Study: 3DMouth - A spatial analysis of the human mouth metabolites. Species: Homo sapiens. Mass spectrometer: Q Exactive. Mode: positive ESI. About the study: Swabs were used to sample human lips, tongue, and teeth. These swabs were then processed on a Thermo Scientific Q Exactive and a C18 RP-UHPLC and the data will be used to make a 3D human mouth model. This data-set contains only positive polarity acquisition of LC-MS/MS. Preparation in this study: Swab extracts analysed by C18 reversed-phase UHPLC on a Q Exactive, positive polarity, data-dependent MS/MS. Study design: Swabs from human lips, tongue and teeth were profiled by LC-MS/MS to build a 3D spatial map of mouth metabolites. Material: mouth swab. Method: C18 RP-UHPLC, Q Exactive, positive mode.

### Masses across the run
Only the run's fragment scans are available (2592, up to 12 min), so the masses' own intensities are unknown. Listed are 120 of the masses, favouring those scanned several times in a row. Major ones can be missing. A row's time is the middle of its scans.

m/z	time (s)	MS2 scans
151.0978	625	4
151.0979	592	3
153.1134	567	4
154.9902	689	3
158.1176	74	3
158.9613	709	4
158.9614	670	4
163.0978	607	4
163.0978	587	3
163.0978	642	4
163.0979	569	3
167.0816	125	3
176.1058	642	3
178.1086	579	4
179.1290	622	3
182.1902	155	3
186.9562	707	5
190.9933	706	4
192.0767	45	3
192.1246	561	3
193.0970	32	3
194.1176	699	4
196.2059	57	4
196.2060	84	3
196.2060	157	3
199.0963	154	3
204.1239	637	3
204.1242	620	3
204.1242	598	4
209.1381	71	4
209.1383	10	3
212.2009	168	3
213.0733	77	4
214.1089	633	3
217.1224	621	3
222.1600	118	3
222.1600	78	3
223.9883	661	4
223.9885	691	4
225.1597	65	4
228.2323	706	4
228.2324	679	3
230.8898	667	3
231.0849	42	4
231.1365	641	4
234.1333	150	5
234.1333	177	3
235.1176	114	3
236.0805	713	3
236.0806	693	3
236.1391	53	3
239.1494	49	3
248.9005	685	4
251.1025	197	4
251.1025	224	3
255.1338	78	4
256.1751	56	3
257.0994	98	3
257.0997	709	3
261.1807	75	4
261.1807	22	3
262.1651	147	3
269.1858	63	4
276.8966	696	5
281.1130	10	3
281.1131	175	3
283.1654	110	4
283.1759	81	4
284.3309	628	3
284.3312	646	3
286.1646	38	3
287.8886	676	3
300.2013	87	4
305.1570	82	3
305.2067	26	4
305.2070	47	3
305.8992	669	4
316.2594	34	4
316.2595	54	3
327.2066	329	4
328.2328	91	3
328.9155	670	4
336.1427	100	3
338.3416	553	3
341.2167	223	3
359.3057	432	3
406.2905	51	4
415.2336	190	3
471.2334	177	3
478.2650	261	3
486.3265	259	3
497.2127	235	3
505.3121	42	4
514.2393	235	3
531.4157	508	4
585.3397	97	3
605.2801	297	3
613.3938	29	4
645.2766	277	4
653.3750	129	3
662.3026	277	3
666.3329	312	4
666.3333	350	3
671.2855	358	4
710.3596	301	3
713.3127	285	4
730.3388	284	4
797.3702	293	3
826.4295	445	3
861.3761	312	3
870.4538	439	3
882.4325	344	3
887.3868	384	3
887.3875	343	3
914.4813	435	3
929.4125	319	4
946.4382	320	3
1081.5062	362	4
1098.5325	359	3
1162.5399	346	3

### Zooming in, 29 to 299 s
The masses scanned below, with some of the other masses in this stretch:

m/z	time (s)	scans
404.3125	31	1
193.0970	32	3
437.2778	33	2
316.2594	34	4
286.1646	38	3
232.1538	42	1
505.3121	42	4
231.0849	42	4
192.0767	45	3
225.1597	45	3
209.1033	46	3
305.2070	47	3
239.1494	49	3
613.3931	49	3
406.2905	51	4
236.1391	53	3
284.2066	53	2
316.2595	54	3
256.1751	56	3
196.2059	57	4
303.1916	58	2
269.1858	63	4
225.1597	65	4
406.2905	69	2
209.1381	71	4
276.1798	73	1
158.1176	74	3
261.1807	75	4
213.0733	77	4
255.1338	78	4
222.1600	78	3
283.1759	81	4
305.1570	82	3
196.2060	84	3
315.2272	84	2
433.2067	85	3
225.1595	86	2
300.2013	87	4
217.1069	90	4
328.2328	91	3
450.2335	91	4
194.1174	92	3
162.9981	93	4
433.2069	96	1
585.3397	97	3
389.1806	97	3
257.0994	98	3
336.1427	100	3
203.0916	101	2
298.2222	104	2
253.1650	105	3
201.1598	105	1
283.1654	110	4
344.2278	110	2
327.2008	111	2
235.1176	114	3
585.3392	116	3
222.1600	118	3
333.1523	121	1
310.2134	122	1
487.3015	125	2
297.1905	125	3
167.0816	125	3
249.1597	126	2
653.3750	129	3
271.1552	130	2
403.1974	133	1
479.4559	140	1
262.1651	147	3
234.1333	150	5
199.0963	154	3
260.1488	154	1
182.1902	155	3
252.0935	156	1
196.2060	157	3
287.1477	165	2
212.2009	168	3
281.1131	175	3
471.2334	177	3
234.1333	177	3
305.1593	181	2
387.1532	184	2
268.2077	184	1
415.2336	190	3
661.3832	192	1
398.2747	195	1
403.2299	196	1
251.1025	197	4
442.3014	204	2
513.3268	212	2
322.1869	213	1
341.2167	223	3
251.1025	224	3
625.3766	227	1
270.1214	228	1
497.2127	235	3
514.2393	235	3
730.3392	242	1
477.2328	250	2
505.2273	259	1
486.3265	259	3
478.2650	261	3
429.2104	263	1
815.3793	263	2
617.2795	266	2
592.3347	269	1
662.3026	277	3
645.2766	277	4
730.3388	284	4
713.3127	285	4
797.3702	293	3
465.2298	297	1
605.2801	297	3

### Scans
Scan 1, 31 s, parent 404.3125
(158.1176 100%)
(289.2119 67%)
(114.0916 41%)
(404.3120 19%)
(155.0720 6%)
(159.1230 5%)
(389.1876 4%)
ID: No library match. Ranked ion formulas (unconfirmed): C20H42N3O5+, score 0.59. Top candidate: [M+H]+ of C20H41N3O5. If C20H42N3O5+: fragment formulas: 289.2119 C14H29N2O4+, 158.1176 C8H16NO2+, 114.0916 C6H12NO+.

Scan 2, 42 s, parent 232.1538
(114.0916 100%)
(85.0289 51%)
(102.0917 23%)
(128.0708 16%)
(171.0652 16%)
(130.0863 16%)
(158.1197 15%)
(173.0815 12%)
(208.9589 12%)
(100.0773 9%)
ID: Likely formula C11H22NO4 ([M]+, ion C11H22NO4+). (p = 0.76).
Peak assignments: m/z 173.0815 C8H13O4+ loss of C3H9N; m/z 158.1197 C8H16NO2+ loss of C3H6O2; m/z 130.0863 C6H12NO2+; m/z 128.0708 C6H10NO2+; m/z 114.0916 C6H12NO+; m/z 102.0917 C5H12NO+; m/z 100.0773 C5H10NO+; m/z 85.0289 C4H5O2+

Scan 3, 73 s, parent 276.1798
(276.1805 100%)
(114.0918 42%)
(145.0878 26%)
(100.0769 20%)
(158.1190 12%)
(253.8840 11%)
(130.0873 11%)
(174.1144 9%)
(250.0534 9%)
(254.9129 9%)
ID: Ion formula probably C11H27NNaO5+. This ion alone may not settle the call. (p = 0.73).
Peak assignments: m/z 276.1805 C11H27NNaO5+ (precursor); m/z 174.1144 C8H16NO3+; m/z 158.1190 C8H16NO2+; m/z 145.0878 C7H13O3+; m/z 130.0873 C6H12NO2+; m/z 114.0918 C6H12NO+; m/z 100.0769 C5H10NO+

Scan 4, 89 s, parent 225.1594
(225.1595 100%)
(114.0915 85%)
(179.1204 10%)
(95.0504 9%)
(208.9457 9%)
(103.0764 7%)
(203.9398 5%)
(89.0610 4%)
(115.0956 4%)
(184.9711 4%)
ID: Ion formula probably C12H21N2O2+. (p = 0.75).
Peak assignments: m/z 225.1595 C12H21N2O2+ (precursor); m/z 179.1204 C10H15N2O+ loss of C2H6O; m/z 114.0915 C6H12NO+; m/z 103.0764 C5H11O2+; m/z 95.0504 C6H7O+

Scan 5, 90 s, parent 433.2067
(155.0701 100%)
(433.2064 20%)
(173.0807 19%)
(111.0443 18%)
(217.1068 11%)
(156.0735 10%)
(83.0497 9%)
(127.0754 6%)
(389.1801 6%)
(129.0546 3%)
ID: Tentatively 1,4,7,14,17,20-hexaoxacyclohexacosane-8,13,21,26-tetrone, O=C1CCCCC(=O)OCCOCCOC(=O)CCCCC(=O)OCCOCCO1 (C20H32O10, [M+H]+). (p = 0.67). Class: Carboxylic acids and derivatives.
Peak assignments: m/z 433.2064 C20H33O10+ (precursor); m/z 389.1801 C18H29O9+ loss of C2H4O; m/z 217.1068 C10H17O5+; m/z 173.0807 C8H13O4+; m/z 127.0754 C7H11O2+; m/z 111.0443 C6H7O2+; m/z 83.0497 C5H7O+
Candidates for C20H32O10 [M+H]+, with the chance of each: 0.67 1,4,7,14,17,20-hexaoxacyclohexacosane-8,13,21,26-tetrone, O=C1CCCCC(=O)OCCOCCOC(=O)CCCCC(=O)OCCOCCO1; 0.33 not listed

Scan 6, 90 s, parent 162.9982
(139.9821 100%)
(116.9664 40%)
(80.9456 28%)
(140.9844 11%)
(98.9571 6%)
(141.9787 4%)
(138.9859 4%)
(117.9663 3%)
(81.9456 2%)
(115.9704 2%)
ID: Reads as inorganic or metal-containing ion. (p = 0.80)

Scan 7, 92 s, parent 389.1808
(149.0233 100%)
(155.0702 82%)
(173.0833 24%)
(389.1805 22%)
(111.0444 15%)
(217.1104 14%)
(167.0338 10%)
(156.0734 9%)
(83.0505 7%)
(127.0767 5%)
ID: Tentatively 1,4,7,14,17-pentaoxacyclotricosane-8,13,18,23-tetrone, O=C1CCCCC(=O)OCCOC(=O)CCCCC(=O)OCCOCCO1 (C18H28O9, [M+H]+). (p = 0.64).
Peak assignments: m/z 389.1805 C18H29O9+ (precursor); m/z 173.0833 C8H13O4+; m/z 167.0338 C8H7O4+; m/z 149.0233 C8H5O3+; m/z 127.0767 C7H11O2+; m/z 111.0444 C6H7O2+; m/z 83.0505 C5H7O+
Candidates for C18H28O9 [M+H]+, with the chance of each: 0.64 1,4,7,14,17-pentaoxacyclotricosane-8,13,18,23-tetrone, O=C1CCCCC(=O)OCCOC(=O)CCCCC(=O)OCCOCCO1; 0.36 not listed

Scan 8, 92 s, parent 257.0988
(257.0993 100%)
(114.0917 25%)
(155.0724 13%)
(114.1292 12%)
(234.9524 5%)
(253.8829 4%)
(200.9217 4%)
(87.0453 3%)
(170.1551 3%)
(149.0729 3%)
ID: The ion is C10H18NaO6+. This ion alone may not settle the call.

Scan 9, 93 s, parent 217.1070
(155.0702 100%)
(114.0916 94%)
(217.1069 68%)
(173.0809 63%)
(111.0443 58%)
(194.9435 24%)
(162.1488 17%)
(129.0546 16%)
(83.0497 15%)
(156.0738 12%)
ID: Ion formula probably C10H17O5+. (p = 0.78). Class: Carboxylic acids and derivatives.
Peak assignments: m/z 217.1069 C10H17O5+ (precursor); m/z 173.0809 C8H13O4+ loss of C2H4O; m/z 129.0546 C6H9O3+ loss of C4H8O2; m/z 111.0443 C6H7O2+; m/z 83.0497 C5H7O+

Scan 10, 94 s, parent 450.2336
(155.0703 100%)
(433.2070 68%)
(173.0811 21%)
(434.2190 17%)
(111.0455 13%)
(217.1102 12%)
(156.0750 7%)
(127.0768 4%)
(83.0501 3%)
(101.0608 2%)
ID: Likely 1,4,7,14,17,20-hexaoxacyclohexacosane-8,13,21,26-tetrone, O=C1CCCCC(=O)OCCOCCOC(=O)CCCCC(=O)OCCOCCO1 (C20H32O10, [M+NH4]+). (p = 0.72). Class: Carboxylic acids and derivatives.
Peak assignments: m/z 433.2070 C20H33O10+ loss of NH3; m/z 173.0811 C8H13O4+; m/z 111.0455 C6H7O2+
Candidates for C20H32O10 [M+NH4]+, with the chance of each: 0.72 1,4,7,14,17,20-hexaoxacyclohexacosane-8,13,21,26-tetrone, O=C1CCCCC(=O)OCCOCCOC(=O)CCCCC(=O)OCCOCCO1; 0.28 not listed

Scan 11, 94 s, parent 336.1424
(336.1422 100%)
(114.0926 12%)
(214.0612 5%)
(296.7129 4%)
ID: Likely formula C16H19N5O2 ([M+Na]+, ion C16H19N5NaO2+). A better scan would help confirm this. (p = 0.77).
Peak assignments: m/z 336.1422 C16H19N5NaO2+ (precursor); m/z 114.0926 C6H12NO+

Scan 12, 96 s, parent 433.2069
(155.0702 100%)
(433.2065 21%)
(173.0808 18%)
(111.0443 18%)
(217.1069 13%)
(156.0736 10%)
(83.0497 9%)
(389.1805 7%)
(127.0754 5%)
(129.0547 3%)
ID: Tentatively 1,4,7,14,17,20-hexaoxacyclohexacosane-8,13,21,26-tetrone, O=C1CCCCC(=O)OCCOCCOC(=O)CCCCC(=O)OCCOCCO1 (C20H32O10, [M+H]+). (p = 0.67). Class: Carboxylic acids and derivatives.
Peak assignments: m/z 433.2065 C20H33O10+ (precursor); m/z 389.1805 C18H29O9+ loss of C2H4O; m/z 217.1069 C10H17O5+; m/z 173.0808 C8H13O4+; m/z 127.0754 C7H11O2+; m/z 111.0443 C6H7O2+; m/z 83.0497 C5H7O+
Candidates for C20H32O10 [M+H]+, with the chance of each: 0.67 1,4,7,14,17,20-hexaoxacyclohexacosane-8,13,21,26-tetrone, O=C1CCCCC(=O)OCCOCCOC(=O)CCCCC(=O)OCCOCCO1; 0.33 not listed

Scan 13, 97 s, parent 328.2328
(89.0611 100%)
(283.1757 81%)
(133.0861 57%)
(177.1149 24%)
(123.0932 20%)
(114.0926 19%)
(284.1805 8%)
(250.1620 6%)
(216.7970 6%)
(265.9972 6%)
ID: Ion formula probably C14H34NO7+. (p = 0.90). Class: Organooxygen compounds.
Peak assignments: m/z 283.1757 C12H27O7+ loss of C2H7N; m/z 133.0861 C6H13O3+; m/z 89.0611 C4H9O2+

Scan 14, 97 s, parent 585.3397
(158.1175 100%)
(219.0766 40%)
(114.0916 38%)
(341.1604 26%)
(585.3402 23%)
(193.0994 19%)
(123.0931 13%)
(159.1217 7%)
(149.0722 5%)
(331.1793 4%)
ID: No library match. Ranked ion formulas (unconfirmed): C29H49N2O10+, score 0.09. By mass alone: 123.0931 C7H11N2+.

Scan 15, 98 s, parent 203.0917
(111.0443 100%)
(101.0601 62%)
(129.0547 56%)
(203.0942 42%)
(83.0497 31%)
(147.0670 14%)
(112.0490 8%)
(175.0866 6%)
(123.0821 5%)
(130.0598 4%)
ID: Likely formula C9H14O5 ([M+H]+, ion C9H15O5+). (p = 0.72).
Peak assignments: m/z 203.0942 C9H15O5+ (precursor); m/z 147.0670 C6H11O4+ loss of C3H4O; m/z 129.0547 C6H9O3+ loss of C3H6O2; m/z 123.0821 C8H11O+ loss of CH4O4; m/z 111.0443 C6H7O2+ loss of C3H8O3; m/z 101.0601 C5H9O2+; m/z 83.0497 C5H7O+
Candidates, with the chance of each: 0.09 6-(2,3-dihydroxypropoxy)-6-oxohexanoic acid, O=C(O)CCCCC(=O)OCC(O)CO as [M+H-H2O]+; 0.03 6-(oxiran-2-ylmethoxy)-6-oxohexanoic acid, O=C(O)CCCCC(=O)OCC1CO1 as [M+H]+; 0.03 O=C1CCCCC(=O)OCC(O)CO1 as [M+H]+ (in silico); 0.85 not listed

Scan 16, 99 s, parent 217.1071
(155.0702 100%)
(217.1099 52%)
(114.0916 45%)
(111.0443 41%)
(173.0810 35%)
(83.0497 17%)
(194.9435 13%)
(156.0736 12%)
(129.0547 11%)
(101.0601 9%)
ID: Ion formula probably C10H17O5+. (p = 0.78). Class: Carboxylic acids and derivatives.
Peak assignments: m/z 217.1099 C10H17O5+ (precursor); m/z 173.0810 C8H13O4+ loss of C2H4O; m/z 129.0547 C6H9O3+ loss of C4H8O2; m/z 111.0443 C6H7O2+; m/z 101.0601 C5H9O2+; m/z 83.0497 C5H7O+

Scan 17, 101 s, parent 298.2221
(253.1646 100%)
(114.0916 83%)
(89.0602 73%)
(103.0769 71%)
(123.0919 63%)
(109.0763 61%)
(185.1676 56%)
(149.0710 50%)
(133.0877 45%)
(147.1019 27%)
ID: Ion formula probably C13H32NO6+. A better scan would help confirm this. (p = 0.75).
Peak assignments: m/z 253.1646 C11H25O6+ loss of C2H7N; m/z 147.1019 C7H15O3+; m/z 133.0877 C6H13O3+; m/z 103.0769 C5H11O2+; m/z 89.0602 C4H9O2+

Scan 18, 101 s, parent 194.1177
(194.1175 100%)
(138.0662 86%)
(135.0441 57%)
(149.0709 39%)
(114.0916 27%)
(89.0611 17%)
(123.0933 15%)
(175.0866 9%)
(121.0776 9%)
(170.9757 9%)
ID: Ion formula probably C11H16NO2+. (p = 0.84).
Peak assignments: m/z 194.1175 C11H16NO2+ (precursor); m/z 135.0441 C8H7O2+ loss of C3H9N; m/z 114.0916 C6H12NO+ loss of C5H4O

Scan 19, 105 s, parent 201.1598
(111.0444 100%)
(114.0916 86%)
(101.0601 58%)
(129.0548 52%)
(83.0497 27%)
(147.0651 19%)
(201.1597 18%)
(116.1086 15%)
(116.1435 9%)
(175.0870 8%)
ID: Likely formula C10H20N2O2 ([M+H]+, ion C10H21N2O2+). (p = 0.96).
Peak assignments: m/z 201.1597 C10H21N2O2+ (precursor); m/z 116.1435 C7H18N+ loss of C3H3NO2; m/z 116.1086 C6H14NO+ loss of C4H7NO; m/z 114.0916 C6H12NO+ loss of C4H9NO; m/z 101.0601 C5H9O2+; m/z 83.0497 C5H7O+

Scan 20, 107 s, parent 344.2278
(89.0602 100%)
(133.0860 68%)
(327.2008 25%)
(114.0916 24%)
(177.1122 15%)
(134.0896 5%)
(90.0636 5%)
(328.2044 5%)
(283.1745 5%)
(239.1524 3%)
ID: The ion is C14H34NO8+. (p = 1.00). Class: Organooxygen compounds.
Peak assignments: m/z 327.2008 C14H31O8+ loss of NH3; m/z 283.1745 C12H27O7+ loss of C2H7NO; m/z 177.1122 C8H17O4+; m/z 133.0860 C6H13O3+; m/z 89.0602 C4H9O2+

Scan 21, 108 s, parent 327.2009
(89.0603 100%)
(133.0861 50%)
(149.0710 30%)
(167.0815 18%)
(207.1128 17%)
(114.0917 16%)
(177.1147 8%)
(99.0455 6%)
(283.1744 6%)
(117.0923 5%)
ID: Likely heptaethylene glycol, OCCOCCOCCOCCOCCOCCOCCO (C14H30O8, [M+H]+). (p = 0.78). Class: Organooxygen compounds. A better scan would help confirm this.
Peak assignments: m/z 283.1744 C12H27O7+ loss of C2H4O; m/z 177.1147 C8H17O4+ from *CCOCCOCCOCCO; m/z 133.0861 C6H13O3+ from *CCOCCOCCO; m/z 117.0923 C6H13O2+; m/z 99.0455 C5H7O2+; m/z 89.0603 C4H9O2+ from *CCOCCO
Candidates for C14H30O8 [M+H]+, with the chance of each: 0.78 heptaethylene glycol, OCCOCCOCCOCCOCCOCCOCCO; 0.22 not listed

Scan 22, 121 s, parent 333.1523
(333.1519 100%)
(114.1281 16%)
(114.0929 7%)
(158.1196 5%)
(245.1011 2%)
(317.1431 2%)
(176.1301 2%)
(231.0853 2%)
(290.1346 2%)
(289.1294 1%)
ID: Ion formula probably C13H26NaO8+. A better scan would help confirm this.

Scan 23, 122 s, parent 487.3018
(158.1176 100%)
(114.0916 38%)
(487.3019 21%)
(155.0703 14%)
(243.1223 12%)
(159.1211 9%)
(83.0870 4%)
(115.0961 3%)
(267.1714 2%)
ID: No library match. Ranked ion formulas (unconfirmed): C24H43N2O8+, score 0.38.

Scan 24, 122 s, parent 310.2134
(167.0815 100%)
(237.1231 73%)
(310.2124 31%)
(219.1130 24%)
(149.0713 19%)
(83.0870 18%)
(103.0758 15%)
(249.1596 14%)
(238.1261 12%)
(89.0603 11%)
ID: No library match. Ranked ion formulas (unconfirmed): C16H28N3O3+, score 0.49. By mass alone: 89.0603 C4H9O2+, 83.0870 C6H11+.

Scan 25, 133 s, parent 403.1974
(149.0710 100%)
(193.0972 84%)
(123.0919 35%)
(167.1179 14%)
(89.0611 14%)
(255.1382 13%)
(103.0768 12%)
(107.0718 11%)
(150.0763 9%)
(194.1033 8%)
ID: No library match. Ranked ion formulas (unconfirmed): C20H27N4O5+, score 0.09. By mass alone: 89.0611 C4H9O2+.

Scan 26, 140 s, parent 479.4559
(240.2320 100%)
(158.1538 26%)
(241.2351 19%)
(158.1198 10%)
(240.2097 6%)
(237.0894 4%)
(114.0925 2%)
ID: The ion at 240.2320 would be the monomer if this is a proton-bound dimer. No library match. Ranked ion formulas (unconfirmed): C30H59N2O2+, score 0.56. Top candidate: [M+H]+ of C30H58N2O2. If C30H59N2O2+: assigned product ions: 240.2320 C15H30NO+, 158.1538 C9H20NO+, 158.1198 C8H16NO2+.

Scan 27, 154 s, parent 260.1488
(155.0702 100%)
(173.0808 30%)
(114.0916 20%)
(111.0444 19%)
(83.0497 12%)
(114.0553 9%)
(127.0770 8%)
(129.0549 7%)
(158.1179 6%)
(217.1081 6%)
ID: Ion formula probably C12H22NO5+. (p = 0.54).
Peak assignments: m/z 217.1081 C10H17O5+ loss of C2H5N; m/z 173.0808 C8H13O4+ loss of C4H9NO; m/z 158.1179 C8H16NO2+; m/z 129.0549 C6H9O3+; m/z 127.0770 C7H11O2+; m/z 114.0916 C6H12NO+; m/z 114.0553 C5H8NO2+; m/z 111.0444 C6H7O2+; m/z 83.0497 C5H7O+

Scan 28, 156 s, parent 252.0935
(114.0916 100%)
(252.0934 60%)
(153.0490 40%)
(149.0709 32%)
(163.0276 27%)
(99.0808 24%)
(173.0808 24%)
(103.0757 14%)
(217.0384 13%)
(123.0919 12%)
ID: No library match. No formula scored well.

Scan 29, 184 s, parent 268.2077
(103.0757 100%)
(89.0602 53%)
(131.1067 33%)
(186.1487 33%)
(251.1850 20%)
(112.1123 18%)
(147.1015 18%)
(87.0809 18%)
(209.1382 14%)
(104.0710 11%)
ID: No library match. No formula scored well. By mass alone: 112.1123 C7H14N+.

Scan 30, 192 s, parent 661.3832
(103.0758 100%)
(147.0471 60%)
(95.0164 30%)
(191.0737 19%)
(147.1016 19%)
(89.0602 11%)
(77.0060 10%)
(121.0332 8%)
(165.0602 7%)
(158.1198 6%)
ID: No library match. No formula scored well. By mass alone: 158.1198 C8H16NO2+, 89.0602 C4H9O2+.

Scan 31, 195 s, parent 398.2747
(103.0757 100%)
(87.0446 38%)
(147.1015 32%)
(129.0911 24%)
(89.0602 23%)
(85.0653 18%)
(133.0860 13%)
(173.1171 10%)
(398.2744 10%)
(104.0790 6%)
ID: Tentatively C=CCOCCOCCOCCOCCOCCOCCOCCOC (C18H36O8, [M+NH4]+). (p = 0.69). Class: Organooxygen compounds.
Peak assignments: m/z 398.2744 C18H40NO8+ (precursor); m/z 173.1171 C9H17O3+; m/z 147.1015 C7H15O3+; m/z 133.0860 C6H13O3+; m/z 129.0911 C7H13O2+; m/z 103.0757 C5H11O2+; m/z 89.0602 C4H9O2+; m/z 87.0446 C4H7O2+; m/z 85.0653 C5H9O+
Candidates for C18H36O8 [M+NH4]+, with the chance of each: 0.69 C=CCOCCOCCOCCOCCOCCOCCOCCOC; 0.31 not listed

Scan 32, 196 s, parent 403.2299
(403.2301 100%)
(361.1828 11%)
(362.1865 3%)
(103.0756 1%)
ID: Elutes with scan 31, and together they fit one molecule, C18H36O8, as [M+NH4]+ there and [M+Na]+ here. That would make the ion C18H36NaO8+.
Peak assignments: m/z 403.2301 C18H36NaO8+ (precursor); m/z 361.1828 C15H30NaO8+ loss of C3H6; m/z 103.0756 C5H11O2+

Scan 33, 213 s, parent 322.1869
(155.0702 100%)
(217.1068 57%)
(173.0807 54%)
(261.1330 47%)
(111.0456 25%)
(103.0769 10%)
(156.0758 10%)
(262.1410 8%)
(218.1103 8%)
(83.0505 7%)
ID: Likely formula C14H24O7 ([M+NH4]+, ion C14H28NO7+). (p = 0.94).
Peak assignments: m/z 261.1330 C12H21O6+ loss of C2H7NO; m/z 217.1068 C10H17O5+; m/z 173.0807 C8H13O4+; m/z 111.0456 C6H7O2+; m/z 103.0769 C5H11O2+; m/z 83.0505 C5H7O+
Candidates for C14H24O7 [M+NH4]+, with the chance of each: 0.52 1,4,7,10,13-pentaoxacyclononadecane-14,19-dione, O=C1CCCCC(=O)OCCOCCOCCOCCO1; 0.48 not listed

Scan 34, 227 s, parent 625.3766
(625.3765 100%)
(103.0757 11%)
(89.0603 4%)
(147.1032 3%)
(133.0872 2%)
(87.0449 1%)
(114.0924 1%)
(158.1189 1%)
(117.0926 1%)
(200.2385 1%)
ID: Likely formula C28H58O13 ([M+Na]+, ion C28H58NaO13+). (p = 0.93). Class: Organooxygen compounds. This ion alone may not settle the call.
Peak assignments: m/z 625.3765 C28H58NaO13+ (precursor); m/z 147.1032 C7H15O3+; m/z 133.0872 C6H13O3+; m/z 117.0926 C6H13O2+; m/z 103.0757 C5H11O2+; m/z 89.0603 C4H9O2+; m/z 87.0449 C4H7O2+

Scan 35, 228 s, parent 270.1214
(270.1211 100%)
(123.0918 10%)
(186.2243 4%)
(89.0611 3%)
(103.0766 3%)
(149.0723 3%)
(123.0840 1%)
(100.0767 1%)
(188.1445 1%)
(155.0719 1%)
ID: Ion formula probably C13H17N3NaO2+. This ion alone may not settle the call. (p = 0.67).
Peak assignments: m/z 270.1211 C13H17N3NaO2+ (precursor); m/z 149.0723 C8H9N2O+; m/z 123.0918 C7H11N2+; m/z 103.0766 C5H11O2+; m/z 100.0767 C5H10NO+

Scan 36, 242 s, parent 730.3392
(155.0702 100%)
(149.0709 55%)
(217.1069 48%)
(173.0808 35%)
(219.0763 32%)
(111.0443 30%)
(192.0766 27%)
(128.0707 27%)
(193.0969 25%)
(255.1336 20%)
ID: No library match. No formula scored well.

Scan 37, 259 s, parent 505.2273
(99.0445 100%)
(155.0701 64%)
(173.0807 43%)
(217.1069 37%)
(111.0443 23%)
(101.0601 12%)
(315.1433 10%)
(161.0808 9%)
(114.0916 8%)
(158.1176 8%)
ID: The ion is C23H37O12+. (p = 0.96). Class: Carboxylic acids and derivatives.
Peak assignments: m/z 315.1433 C15H23O7+; m/z 217.1069 C10H17O5+; m/z 173.0807 C8H13O4+; m/z 161.0808 C7H13O4+; m/z 111.0443 C6H7O2+; m/z 101.0601 C5H9O2+; m/z 99.0445 C5H7O2+

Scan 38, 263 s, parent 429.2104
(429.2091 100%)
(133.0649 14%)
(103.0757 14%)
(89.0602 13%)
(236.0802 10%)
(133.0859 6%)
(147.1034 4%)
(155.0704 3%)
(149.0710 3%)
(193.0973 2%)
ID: Likely formula C19H34O9 ([M+Na]+, ion C19H34NaO9+). This ion alone may not settle the call. (p = 0.81).
Peak assignments: m/z 429.2091 C19H34NaO9+ (precursor); m/z 147.1034 C7H15O3+; m/z 133.0859 C6H13O3+; m/z 133.0649 C9H9O+; m/z 103.0757 C5H11O2+; m/z 89.0602 C4H9O2+

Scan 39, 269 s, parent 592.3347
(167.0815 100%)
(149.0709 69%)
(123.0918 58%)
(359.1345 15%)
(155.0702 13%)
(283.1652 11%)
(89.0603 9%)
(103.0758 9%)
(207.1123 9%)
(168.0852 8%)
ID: Likely formula C29H42N4O8 ([M+NH4]+, ion C29H46N5O8+). (p = 0.90). Class: Benzene and substituted derivatives.
Peak assignments: m/z 359.1345 C17H19N4O5+; m/z 207.1123 C11H15N2O2+; m/z 167.0815 C8H11N2O2+; m/z 149.0709 C8H9N2O+; m/z 123.0918 C7H11N2+; m/z 103.0758 C5H11O2+

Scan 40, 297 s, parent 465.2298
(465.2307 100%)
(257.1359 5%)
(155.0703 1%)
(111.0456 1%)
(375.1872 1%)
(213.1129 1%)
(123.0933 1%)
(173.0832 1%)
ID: Ion formula probably C21H37O11+. A better scan would help confirm this.

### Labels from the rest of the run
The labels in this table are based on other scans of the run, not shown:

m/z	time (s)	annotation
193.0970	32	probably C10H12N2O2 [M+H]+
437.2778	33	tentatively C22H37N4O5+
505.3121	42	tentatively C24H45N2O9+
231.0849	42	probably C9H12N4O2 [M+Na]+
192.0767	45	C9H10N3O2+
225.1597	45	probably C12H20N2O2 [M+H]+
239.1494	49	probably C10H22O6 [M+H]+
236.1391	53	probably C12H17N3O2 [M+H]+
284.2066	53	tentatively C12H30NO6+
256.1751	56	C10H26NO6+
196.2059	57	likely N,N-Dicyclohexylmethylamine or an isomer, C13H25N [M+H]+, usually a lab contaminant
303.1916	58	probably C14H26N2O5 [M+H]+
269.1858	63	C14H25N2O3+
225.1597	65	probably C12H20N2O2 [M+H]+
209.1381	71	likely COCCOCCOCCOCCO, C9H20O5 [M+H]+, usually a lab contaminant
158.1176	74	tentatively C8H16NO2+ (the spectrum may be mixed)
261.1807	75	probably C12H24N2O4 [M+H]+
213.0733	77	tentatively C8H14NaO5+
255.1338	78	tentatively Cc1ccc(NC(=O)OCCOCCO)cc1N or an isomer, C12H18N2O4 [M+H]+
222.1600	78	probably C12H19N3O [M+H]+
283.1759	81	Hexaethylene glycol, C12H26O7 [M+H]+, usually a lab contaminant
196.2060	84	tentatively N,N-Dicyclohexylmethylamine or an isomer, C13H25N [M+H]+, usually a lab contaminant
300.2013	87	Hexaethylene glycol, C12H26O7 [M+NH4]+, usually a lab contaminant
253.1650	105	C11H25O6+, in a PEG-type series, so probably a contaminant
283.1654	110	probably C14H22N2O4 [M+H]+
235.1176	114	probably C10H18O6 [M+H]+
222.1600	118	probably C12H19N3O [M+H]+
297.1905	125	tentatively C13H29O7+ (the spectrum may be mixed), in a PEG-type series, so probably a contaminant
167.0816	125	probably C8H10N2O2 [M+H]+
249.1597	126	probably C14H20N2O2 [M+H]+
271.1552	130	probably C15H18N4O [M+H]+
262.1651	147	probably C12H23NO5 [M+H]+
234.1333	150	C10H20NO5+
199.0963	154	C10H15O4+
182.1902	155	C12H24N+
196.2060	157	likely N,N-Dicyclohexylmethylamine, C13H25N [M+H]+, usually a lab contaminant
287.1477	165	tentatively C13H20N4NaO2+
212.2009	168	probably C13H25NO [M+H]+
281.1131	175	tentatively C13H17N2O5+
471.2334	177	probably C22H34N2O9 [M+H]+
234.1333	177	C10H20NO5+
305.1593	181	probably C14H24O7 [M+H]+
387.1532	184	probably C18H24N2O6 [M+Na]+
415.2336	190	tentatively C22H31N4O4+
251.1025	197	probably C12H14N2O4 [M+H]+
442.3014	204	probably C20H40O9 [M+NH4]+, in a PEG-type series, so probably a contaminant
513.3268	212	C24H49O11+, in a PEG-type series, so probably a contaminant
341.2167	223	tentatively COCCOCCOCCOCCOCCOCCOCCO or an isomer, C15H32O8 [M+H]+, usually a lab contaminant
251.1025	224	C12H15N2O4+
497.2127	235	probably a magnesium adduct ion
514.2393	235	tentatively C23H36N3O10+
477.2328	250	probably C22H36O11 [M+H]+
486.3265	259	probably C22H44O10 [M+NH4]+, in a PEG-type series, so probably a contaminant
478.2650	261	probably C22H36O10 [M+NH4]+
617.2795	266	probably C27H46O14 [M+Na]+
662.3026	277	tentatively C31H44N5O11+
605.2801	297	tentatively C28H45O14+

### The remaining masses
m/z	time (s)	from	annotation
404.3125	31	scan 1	unassigned
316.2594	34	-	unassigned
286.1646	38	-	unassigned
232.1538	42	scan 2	probably C11H22NO4 [M]+
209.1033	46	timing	probably [M+H]+ of the molecule that gives 231.0849 (C9H12N4O2)
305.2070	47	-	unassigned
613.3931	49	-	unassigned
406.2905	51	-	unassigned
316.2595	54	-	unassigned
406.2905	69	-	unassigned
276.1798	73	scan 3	tentatively C11H27NNaO5+
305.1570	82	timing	probably [M+Na]+ of the molecule that gives 283.1759 (Hexaethylene glycol), usually a lab contaminant
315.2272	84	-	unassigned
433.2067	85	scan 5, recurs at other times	tentatively 1,4,7,14,17,20-hexaoxacyclohexacosane-8,13,21,26-tetrone, C20H32O10 [M+H]+, usually a lab contaminant (perhaps background, or a peak's tail)
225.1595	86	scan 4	tentatively C12H21N2O2+
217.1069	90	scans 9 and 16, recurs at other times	tentatively C10H17O5+ (perhaps background, or a peak's tail)
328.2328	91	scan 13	tentatively C14H34NO7+
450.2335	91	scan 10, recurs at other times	likely 1,4,7,14,17,20-hexaoxacyclohexacosane-8,13,21,26-tetrone, C20H32O10 [M+NH4]+, usually a lab contaminant (perhaps background, or a peak's tail)
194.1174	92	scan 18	tentatively C11H16NO2+
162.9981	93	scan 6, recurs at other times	probably an inorganic or metal-containing ion (perhaps background, or a peak's tail)
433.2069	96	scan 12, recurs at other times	tentatively 1,4,7,14,17,20-hexaoxacyclohexacosane-8,13,21,26-tetrone, C20H32O10 [M+H]+, usually a lab contaminant (perhaps background, or a peak's tail)
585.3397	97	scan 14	unassigned
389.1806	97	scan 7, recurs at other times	tentatively 1,4,7,14,17-pentaoxacyclotricosane-8,13,18,23-tetrone, C18H28O9 [M+H]+, usually a lab contaminant (perhaps background, or a peak's tail)
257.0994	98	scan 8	probably C10H18NaO6+
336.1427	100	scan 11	probably C16H19N5O2 [M+Na]+
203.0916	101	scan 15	probably C9H14O5 [M+H]+
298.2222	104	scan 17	tentatively C13H32NO6+
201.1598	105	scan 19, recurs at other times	probably C10H20N2O2 [M+H]+ (perhaps background, or a peak's tail)
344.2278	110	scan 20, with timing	probably [M+NH4]+ of the molecule that gives 327.2008 (likely heptaethylene glycol), usually a lab contaminant
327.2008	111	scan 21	likely heptaethylene glycol, C14H30O8 [M+H]+, usually a lab contaminant
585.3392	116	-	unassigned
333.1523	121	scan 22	tentatively C13H26NaO8+
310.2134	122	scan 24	unassigned
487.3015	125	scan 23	unassigned
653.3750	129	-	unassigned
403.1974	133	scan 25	unassigned
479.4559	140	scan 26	unassigned
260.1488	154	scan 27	tentatively C12H22NO5+
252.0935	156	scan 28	unassigned
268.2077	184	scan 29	unassigned
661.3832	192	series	probably an ethoxylated polymer, one of a series with steps of C2H4O
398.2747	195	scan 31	tentatively C=CCOCCOCCOCCOCCOCCOCCOCCOC, C18H36O8 [M+NH4]+, usually a lab contaminant
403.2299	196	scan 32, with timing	probably [M+Na]+ of the molecule that gives 398.2747 (tentatively C=CCOCCOCCOCCOCCOCCOCCOCCOC), usually a lab contaminant
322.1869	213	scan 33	probably C14H24O7 [M+NH4]+
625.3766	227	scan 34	probably C28H58O13 [M+Na]+
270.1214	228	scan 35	tentatively C13H17N3NaO2+
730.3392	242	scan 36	unassigned
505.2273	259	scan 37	C23H37O12+
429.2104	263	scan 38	probably C19H34O9 [M+Na]+
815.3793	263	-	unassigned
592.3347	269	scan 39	probably C29H42N4O8 [M+NH4]+
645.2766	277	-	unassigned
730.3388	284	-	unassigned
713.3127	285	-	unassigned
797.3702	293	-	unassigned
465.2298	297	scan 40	tentatively C21H37O11+

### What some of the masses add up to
- At 42 s, 2 masses probably come from one molecule, C9H12N4O2: 231.0849 [M+Na]+ and 209.1033 [M+H]+.
- At 81 s, 2 masses probably come from one molecule, Hexaethylene glycol (C12H26O7), usually a lab contaminant: 283.1759 [M+H]+ and 305.1570 [M+Na]+.
- At 111 s, 2 masses probably come from one molecule, likely heptaethylene glycol (C14H30O8), usually a lab contaminant: 327.2008 [M+H]+ and 344.2278 [M+NH4]+.
- At 195 s, 2 masses probably come from one molecule, tentatively C=CCOCCOCCOCCOCCOCCOCCOCCOC (C18H36O8), usually a lab contaminant: 398.2747 [M+NH4]+ and 403.2299 [M+Na]+.